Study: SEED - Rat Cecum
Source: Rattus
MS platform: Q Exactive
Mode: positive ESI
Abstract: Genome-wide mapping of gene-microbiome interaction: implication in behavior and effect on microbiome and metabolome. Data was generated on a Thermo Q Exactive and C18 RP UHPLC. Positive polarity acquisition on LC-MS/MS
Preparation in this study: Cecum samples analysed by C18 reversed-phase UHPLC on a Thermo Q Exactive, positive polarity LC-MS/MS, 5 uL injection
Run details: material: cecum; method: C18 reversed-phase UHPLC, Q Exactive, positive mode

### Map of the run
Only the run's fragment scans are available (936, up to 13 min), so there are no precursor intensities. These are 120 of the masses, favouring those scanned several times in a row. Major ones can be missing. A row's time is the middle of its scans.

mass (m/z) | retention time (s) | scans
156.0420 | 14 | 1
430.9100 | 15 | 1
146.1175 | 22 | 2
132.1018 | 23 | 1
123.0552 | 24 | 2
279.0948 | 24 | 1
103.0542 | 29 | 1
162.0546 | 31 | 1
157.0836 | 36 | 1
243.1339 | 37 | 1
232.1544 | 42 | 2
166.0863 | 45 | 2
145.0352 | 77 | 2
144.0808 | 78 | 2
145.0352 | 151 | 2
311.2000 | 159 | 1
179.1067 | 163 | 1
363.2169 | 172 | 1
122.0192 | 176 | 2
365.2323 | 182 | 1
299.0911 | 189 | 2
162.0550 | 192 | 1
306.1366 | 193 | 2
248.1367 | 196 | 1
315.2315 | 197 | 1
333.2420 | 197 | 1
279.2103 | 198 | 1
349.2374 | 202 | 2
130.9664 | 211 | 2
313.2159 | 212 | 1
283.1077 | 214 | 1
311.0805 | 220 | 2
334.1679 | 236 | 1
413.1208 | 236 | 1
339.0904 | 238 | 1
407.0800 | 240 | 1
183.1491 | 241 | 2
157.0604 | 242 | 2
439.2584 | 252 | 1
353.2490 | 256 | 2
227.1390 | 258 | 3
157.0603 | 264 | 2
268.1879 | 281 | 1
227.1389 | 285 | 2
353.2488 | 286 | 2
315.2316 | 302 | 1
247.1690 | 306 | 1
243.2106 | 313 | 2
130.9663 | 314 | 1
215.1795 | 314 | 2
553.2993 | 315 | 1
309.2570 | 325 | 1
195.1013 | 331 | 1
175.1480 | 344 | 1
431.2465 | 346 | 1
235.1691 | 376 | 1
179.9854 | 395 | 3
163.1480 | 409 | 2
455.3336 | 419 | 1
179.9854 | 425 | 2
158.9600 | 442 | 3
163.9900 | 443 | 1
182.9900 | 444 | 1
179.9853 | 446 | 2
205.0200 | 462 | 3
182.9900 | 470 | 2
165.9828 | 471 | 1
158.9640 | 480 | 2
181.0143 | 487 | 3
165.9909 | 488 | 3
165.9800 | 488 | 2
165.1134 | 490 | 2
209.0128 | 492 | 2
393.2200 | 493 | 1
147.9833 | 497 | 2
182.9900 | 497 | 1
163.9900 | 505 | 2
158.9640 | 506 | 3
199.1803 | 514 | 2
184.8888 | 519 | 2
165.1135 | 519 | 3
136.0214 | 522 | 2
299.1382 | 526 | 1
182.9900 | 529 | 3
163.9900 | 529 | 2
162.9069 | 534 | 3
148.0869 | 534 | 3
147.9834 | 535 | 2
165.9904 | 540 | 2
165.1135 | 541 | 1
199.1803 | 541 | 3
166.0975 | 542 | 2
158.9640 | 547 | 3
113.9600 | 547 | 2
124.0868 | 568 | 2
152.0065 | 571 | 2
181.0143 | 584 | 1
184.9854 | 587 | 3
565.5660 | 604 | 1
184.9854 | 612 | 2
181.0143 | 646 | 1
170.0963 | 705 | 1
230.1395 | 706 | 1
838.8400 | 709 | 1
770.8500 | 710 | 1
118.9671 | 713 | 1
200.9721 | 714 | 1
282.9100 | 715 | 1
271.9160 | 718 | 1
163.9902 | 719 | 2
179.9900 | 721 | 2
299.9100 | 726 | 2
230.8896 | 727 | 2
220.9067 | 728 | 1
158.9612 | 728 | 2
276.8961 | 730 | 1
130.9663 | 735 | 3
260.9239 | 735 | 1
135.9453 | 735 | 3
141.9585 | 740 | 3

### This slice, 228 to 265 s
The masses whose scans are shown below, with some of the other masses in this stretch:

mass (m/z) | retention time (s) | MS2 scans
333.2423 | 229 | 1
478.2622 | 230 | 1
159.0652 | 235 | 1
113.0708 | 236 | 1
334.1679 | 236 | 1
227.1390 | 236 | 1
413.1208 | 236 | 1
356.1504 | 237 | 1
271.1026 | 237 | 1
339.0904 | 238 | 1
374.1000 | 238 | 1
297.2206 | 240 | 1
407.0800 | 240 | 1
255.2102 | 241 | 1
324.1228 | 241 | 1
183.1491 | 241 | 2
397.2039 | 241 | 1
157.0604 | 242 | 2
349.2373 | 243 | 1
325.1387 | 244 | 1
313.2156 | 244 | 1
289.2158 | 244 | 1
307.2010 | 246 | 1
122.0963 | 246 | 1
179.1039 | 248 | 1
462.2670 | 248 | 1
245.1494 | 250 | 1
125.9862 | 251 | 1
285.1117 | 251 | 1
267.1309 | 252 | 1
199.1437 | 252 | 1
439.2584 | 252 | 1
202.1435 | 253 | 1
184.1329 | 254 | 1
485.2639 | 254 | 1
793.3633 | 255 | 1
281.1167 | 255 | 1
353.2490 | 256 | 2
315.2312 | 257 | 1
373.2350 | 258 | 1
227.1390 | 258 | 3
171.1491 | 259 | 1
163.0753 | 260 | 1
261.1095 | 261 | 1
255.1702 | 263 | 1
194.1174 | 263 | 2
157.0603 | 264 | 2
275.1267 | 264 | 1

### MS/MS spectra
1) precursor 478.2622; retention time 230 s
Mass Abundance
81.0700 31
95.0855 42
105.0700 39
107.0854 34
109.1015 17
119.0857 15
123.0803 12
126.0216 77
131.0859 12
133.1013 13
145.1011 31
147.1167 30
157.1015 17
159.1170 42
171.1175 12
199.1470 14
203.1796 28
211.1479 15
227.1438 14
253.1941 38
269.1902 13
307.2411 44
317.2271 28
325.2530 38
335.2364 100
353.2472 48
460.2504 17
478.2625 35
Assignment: Ion formula C26H40NO5S+; adduct and structure open. Estimated probability 0.99. Class: Steroids and steroid derivatives.
Fragment ions: 478.2625: C26H40NO5S+ precursor; 460.2504: C26H38NO4S+; 353.2472: C24H33O2+; 335.2364: C24H31O+; 325.2530: C23H33O+; 317.2271: C24H29+; 307.2411: C23H31+; 269.1902: C19H25O+; 253.1941: C19H25+; 227.1438: C16H19O+; 211.1479: C16H19+; 203.1796: C15H23+; 171.1175: C13H15+; 159.1170: C12H15+; 157.1015: C12H13+; 147.1167: C11H15+; 145.1011: C11H13+; 133.1013: C10H13+; 131.0859: C10H11+; 126.0216: C2H8NO3S+; 123.0803: C8H11O+; 119.0857: C9H11+; 109.1015: C8H13+; 107.0854: C8H11+; 105.0700: C8H9+; 95.0855: C7H11+; 81.0700: C6H9+

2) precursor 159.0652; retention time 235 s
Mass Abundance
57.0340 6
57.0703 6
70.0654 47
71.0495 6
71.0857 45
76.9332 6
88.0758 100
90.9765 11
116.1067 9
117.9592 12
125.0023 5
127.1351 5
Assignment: Reads as inorganic or metal-containing ion. A better scan would help confirm this. Estimated probability 0.78.

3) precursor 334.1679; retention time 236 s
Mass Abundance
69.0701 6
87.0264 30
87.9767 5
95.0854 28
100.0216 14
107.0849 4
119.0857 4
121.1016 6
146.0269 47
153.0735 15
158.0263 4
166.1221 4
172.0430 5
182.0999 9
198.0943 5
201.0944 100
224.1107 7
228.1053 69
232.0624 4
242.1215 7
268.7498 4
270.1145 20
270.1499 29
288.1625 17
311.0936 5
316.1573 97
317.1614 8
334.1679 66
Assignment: Likely formula C15H27NO5S ([M+H]+, ion C15H28NO5S+). Estimated probability 0.94. Class: Carboxylic acids and derivatives.
Fragment ions: 334.1679: C15H28NO5S+ precursor; 316.1573: C15H26NO4S+; 288.1625: C14H26NO3S+; 242.1215: C12H20NO2S+; 228.1053: C11H18NO2S+; 224.1107: C12H18NOS+; 201.0944: C10H17O2S+; 198.0943: C10H16NOS+; 182.0999: C10H16NS+; 172.0430: C7H10NO2S+; 166.1221: C10H16NO+; 158.0263: C6H8NO2S+; 153.0735: C9H13S+; 146.0269: C5H8NO2S+; 121.1016: C9H13+; 119.0857: C9H11+; 107.0849: C8H11+; 100.0216: C4H6NS+; 95.0854: C7H11+; 87.0264: C4H7S+; 69.0701: C5H9+

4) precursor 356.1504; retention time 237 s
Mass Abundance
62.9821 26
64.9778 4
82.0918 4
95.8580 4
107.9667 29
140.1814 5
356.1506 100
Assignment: Appears at about the same time as scan 3, and together they fit one molecule, C15H27NO5S, as [M+H]+ there and [M+Na]+ here. So this ion is probably C15H27NNaO5S+.

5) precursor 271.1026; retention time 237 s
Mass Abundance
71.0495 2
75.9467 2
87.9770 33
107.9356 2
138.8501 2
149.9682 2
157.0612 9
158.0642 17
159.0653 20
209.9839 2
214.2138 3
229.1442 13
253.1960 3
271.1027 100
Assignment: By mass alone: 71.0495 C4H7O+.

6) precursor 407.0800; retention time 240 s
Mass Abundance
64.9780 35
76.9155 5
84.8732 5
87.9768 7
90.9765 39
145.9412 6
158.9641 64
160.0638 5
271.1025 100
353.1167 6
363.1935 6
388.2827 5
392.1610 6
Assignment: Reads as inorganic or metal-containing ion. Estimated probability 0.80.

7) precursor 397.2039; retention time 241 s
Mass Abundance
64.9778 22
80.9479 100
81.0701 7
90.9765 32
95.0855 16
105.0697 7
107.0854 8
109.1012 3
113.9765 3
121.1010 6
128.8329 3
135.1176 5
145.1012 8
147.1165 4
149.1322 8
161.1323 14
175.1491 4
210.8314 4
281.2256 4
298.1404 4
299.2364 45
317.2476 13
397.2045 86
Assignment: Best ion formula, uncertain: C21H33O5S+.

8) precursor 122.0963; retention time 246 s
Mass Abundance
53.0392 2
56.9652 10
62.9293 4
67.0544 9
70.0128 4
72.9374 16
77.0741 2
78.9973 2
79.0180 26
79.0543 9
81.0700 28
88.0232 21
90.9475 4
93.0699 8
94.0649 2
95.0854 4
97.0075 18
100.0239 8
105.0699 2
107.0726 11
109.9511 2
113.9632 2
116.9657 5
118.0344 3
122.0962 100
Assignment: Ion formula C8H12N+; adduct and structure open.

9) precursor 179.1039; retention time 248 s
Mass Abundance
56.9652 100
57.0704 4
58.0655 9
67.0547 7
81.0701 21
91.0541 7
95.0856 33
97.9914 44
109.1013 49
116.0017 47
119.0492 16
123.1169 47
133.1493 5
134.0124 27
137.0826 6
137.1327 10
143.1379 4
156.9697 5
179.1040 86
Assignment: Best ion formula, uncertain: C9H16NaO2+. Another ion of the same compound would help confirm this.

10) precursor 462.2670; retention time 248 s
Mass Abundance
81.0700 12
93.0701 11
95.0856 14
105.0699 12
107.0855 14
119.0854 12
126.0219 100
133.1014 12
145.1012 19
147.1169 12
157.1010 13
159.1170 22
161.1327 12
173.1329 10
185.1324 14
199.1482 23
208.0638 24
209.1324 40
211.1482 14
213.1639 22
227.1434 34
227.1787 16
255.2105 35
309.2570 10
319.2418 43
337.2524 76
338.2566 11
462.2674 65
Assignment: Best ion formula, uncertain: C26H40NO4S+. Estimated probability 0.64.
Fragment ions: 462.2674: C26H40NO4S+ precursor; 337.2524: C24H33O+; 319.2418: C24H31+; 309.2570: C23H33+; 255.2105: C19H27+; 227.1787: C17H23+; 227.1434: C16H19O+; 213.1639: C16H21+; 211.1482: C16H19+; 209.1324: C16H17+; 208.0638: C7H14NO4S+; 199.1482: C15H19+; 185.1324: C14H17+; 173.1329: C13H17+; 161.1327: C12H17+; 159.1170: C12H15+; 157.1010: C12H13+; 147.1169: C11H15+; 145.1012: C11H13+; 133.1014: C10H13+; 126.0219: C2H8NO3S+; 119.0854: C9H11+; 107.0855: C8H11+; 105.0699: C8H9+; 95.0856: C7H11+; 93.0701: C7H9+; 81.0700: C6H9+

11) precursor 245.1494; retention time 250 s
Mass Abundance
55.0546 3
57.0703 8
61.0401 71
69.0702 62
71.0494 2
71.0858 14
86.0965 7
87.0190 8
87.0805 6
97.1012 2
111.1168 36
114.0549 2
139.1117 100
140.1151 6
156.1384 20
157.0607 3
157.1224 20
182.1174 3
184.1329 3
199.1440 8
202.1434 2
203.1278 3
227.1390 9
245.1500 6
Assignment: [M+H]+ of C11H20N2O4; best candidate, uncertain: 2-(carbamoylcarbamoyl)-2-ethyl-3-methylhexanoic acid, CCCC(C)C(CC)(C(=O)O)C(=O)NC(N)=O. Estimated probability 0.67.
Structure candidates for C11H20N2O4 [M+H]+, most likely first: 67% 2-(carbamoylcarbamoyl)-2-ethyl-3-methylhexanoic acid, CCCC(C)C(CC)(C(=O)O)C(=O)NC(N)=O; 33% something else
Fragment ions: 245.1500: C11H21N2O4+ precursor; 227.1390: C11H19N2O3+; 199.1440: C10H19N2O2+; 157.1224: C9H17O2+; 156.1384: C9H18NO+; 139.1117: C9H15O+; 111.1168: C8H15+; 87.0805: C5H11O+; 87.0190: C2H3N2O2+; 86.0965: C5H12N+; 71.0858: C5H11+; 69.0702: C5H9+; 57.0703: C4H9+

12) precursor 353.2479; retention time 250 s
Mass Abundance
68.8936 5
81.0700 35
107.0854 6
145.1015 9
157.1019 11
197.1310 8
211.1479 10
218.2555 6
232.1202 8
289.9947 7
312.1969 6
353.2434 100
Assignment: By mass alone: 145.1015 C11H13+, 107.0854 C8H11+, 81.0700 C6H9+.

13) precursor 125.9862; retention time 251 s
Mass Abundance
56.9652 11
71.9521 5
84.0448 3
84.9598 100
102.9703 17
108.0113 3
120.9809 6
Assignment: Reads as calcium adduct ion (CaC3H4NO2+). Estimated probability 0.65.

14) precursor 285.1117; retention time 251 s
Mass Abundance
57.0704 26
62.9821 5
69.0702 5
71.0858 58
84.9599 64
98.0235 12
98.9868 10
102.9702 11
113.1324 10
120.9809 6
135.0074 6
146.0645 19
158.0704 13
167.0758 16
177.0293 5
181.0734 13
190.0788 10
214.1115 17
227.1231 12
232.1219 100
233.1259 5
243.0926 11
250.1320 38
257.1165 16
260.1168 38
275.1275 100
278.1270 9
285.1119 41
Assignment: Reads as calcium adduct ion (CaC11H21N2O4+). Estimated probability 0.53.

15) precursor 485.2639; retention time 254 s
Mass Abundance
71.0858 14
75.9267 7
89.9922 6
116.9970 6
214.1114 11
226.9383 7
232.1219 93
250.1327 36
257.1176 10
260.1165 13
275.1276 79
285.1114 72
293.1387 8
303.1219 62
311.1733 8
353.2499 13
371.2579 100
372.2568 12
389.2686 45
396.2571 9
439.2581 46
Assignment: Losses from the precursor: CH2O2 to 439.2581. By mass alone: 71.0858 C5H11+.

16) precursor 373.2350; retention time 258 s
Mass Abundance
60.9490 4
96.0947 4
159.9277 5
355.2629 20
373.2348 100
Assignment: Best ion formula, uncertain: C21H34NaO4+.

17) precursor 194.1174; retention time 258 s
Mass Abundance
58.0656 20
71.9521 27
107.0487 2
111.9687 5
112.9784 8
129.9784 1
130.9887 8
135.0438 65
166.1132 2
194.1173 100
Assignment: Likely formula C11H16NO2 ([M]+, ion C11H16NO2+). Estimated probability 0.81.
Structure candidates for C11H16NO2 [M]+, most likely first: 48% (4-carboxyphenyl)methyl-trimethylazanium, C[N+](C)(C)Cc1ccc(C(=O)O)cc1; 3% (3-carboxyphenyl)methyl-trimethylazanium, C[N+](C)(C)Cc1cccc(C(=O)O)c1; 49% something else
Fragment ions: 194.1173: C11H16NO2+ precursor; 135.0438: C8H7O2+; 58.0656: C3H8N+

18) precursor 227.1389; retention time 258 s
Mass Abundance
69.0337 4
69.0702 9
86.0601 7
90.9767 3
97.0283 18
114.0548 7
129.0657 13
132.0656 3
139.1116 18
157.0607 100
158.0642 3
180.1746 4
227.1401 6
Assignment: Likely pentobarbital, CCCC(C)C1(CC)C(=O)NC(=O)NC1=O (C11H18N2O3, [M+H]+). Estimated probability 0.83.
Structure candidates for C11H18N2O3 [M+H]+, most likely first: 83% pentobarbital, CCCC(C)C1(CC)C(=O)NC(=O)NC1=O; 4% 5-ethyl-5-pentan-3-yl-1,3-diazinane-2,4,6-trione, CCC(CC)C1(CC)C(=O)NC(=O)NC1=O; 3% Amobarbital, CCC1(CCC(C)C)C(=O)N=C(O)NC1=O; 10% something else
Fragment ions: 227.1401: C11H19N2O3+ precursor; 157.0607: C6H9N2O3+ (*C1(CC)C(=O)NC(=O)NC1=O); 139.1116: C9H15O+; 129.0657: C5H9N2O2+; 114.0548: C5H8NO2+; 97.0283: C5H5O2+; 86.0601: C4H8NO+; 69.0702: C5H9+

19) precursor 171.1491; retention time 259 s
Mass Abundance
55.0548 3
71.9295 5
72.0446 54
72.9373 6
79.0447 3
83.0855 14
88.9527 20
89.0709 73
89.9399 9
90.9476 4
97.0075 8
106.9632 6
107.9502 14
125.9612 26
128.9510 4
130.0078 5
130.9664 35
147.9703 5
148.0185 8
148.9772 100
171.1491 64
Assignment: Best ion formula, uncertain: C9H19N2O+.

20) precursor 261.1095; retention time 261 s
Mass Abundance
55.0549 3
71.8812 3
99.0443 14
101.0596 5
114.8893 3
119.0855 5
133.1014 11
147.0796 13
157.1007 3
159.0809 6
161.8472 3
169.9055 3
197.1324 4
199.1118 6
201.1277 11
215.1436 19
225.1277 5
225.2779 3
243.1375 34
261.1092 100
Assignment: Best ion formula, uncertain: C13H18NaO4+. A better scan would help confirm this.

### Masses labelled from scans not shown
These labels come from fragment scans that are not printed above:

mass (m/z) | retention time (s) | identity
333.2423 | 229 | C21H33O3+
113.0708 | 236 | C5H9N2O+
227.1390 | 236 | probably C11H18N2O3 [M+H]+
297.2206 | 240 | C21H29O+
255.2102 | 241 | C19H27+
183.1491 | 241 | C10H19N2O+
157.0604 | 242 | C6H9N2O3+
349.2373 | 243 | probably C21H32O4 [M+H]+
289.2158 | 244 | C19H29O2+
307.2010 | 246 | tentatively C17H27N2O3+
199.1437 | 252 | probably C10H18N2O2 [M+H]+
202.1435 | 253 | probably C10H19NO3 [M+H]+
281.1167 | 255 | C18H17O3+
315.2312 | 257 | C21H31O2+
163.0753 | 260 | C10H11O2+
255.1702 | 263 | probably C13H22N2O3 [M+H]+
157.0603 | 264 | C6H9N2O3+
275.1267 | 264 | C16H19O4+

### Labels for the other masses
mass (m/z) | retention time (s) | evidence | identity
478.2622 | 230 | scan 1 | C26H40NO5S+
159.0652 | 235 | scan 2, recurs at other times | probably an inorganic or metal-containing ion (perhaps background, or a peak's tail)
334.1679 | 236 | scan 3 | probably C15H27NO5S [M+H]+
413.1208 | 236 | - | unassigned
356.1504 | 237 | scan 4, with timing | probably [M+Na]+ of the molecule that gives 334.1679 (C15H27NO5S)
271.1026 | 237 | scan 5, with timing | probably [M+2Na-H]+ of the molecule that gives 227.1390 (C11H18N2O3)
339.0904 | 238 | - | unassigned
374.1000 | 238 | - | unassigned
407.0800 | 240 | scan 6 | probably an inorganic or metal-containing ion
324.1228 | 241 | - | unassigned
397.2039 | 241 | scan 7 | tentatively C21H33O5S+
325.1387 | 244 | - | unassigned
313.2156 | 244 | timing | probably [M+H-2H2O]+ of the molecule that gives 349.2373 (C21H32O4)
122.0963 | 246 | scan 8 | probably C8H12N+
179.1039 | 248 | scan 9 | tentatively C9H16NaO2+
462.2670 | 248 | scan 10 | tentatively C26H40NO4S+
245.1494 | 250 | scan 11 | tentatively 2-(carbamoylcarbamoyl)-2-ethyl-3-methylhexanoic acid, C11H20N2O4 [M+H]+
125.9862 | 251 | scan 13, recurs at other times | probably a calcium adduct ion (perhaps background, or a peak's tail)
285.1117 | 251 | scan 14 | probably a calcium adduct ion
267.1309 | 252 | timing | probably [M+Na]+ of the molecule that gives 245.1494 (C11H20N2O4)
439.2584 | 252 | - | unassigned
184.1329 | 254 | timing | probably [M+H-H2O]+ of the molecule that gives 202.1435 (C10H19NO3)
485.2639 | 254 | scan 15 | unassigned
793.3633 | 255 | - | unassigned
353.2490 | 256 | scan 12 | unassigned
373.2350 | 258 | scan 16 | tentatively C21H34NaO4+
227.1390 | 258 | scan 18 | likely pentobarbital, C11H18N2O3 [M+H]+
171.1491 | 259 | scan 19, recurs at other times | tentatively C9H19N2O+ (perhaps background, or a peak's tail)
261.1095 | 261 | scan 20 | tentatively C13H18NaO4+
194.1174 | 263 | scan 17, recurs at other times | probably C11H16NO2 [M]+ (perhaps background, or a peak's tail)

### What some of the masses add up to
- At 236 s, 2 masses probably come from one molecule, C15H27NO5S: 334.1679 [M+H]+ and 356.1504 [M+Na]+.
- At 236 s, 2 masses probably come from one molecule, C11H18N2O3: 227.1390 [M+H]+ and 271.1026 [M+2Na-H]+.
- At 243 s, 2 masses probably come from one molecule, C21H32O4: 349.2373 [M+H]+ and 313.2156 [M+H-2H2O]+.
- At 250 s, 2 masses probably come from one molecule, tentatively 2-(carbamoylcarbamoyl)-2-ethyl-3-methylhexanoic acid (C11H20N2O4): 245.1494 [M+H]+ and 267.1309 [M+Na]+.
- At 253 s, 2 masses probably come from one molecule, C10H19NO3: 202.1435 [M+H]+ and 184.1329 [M+H-H2O]+.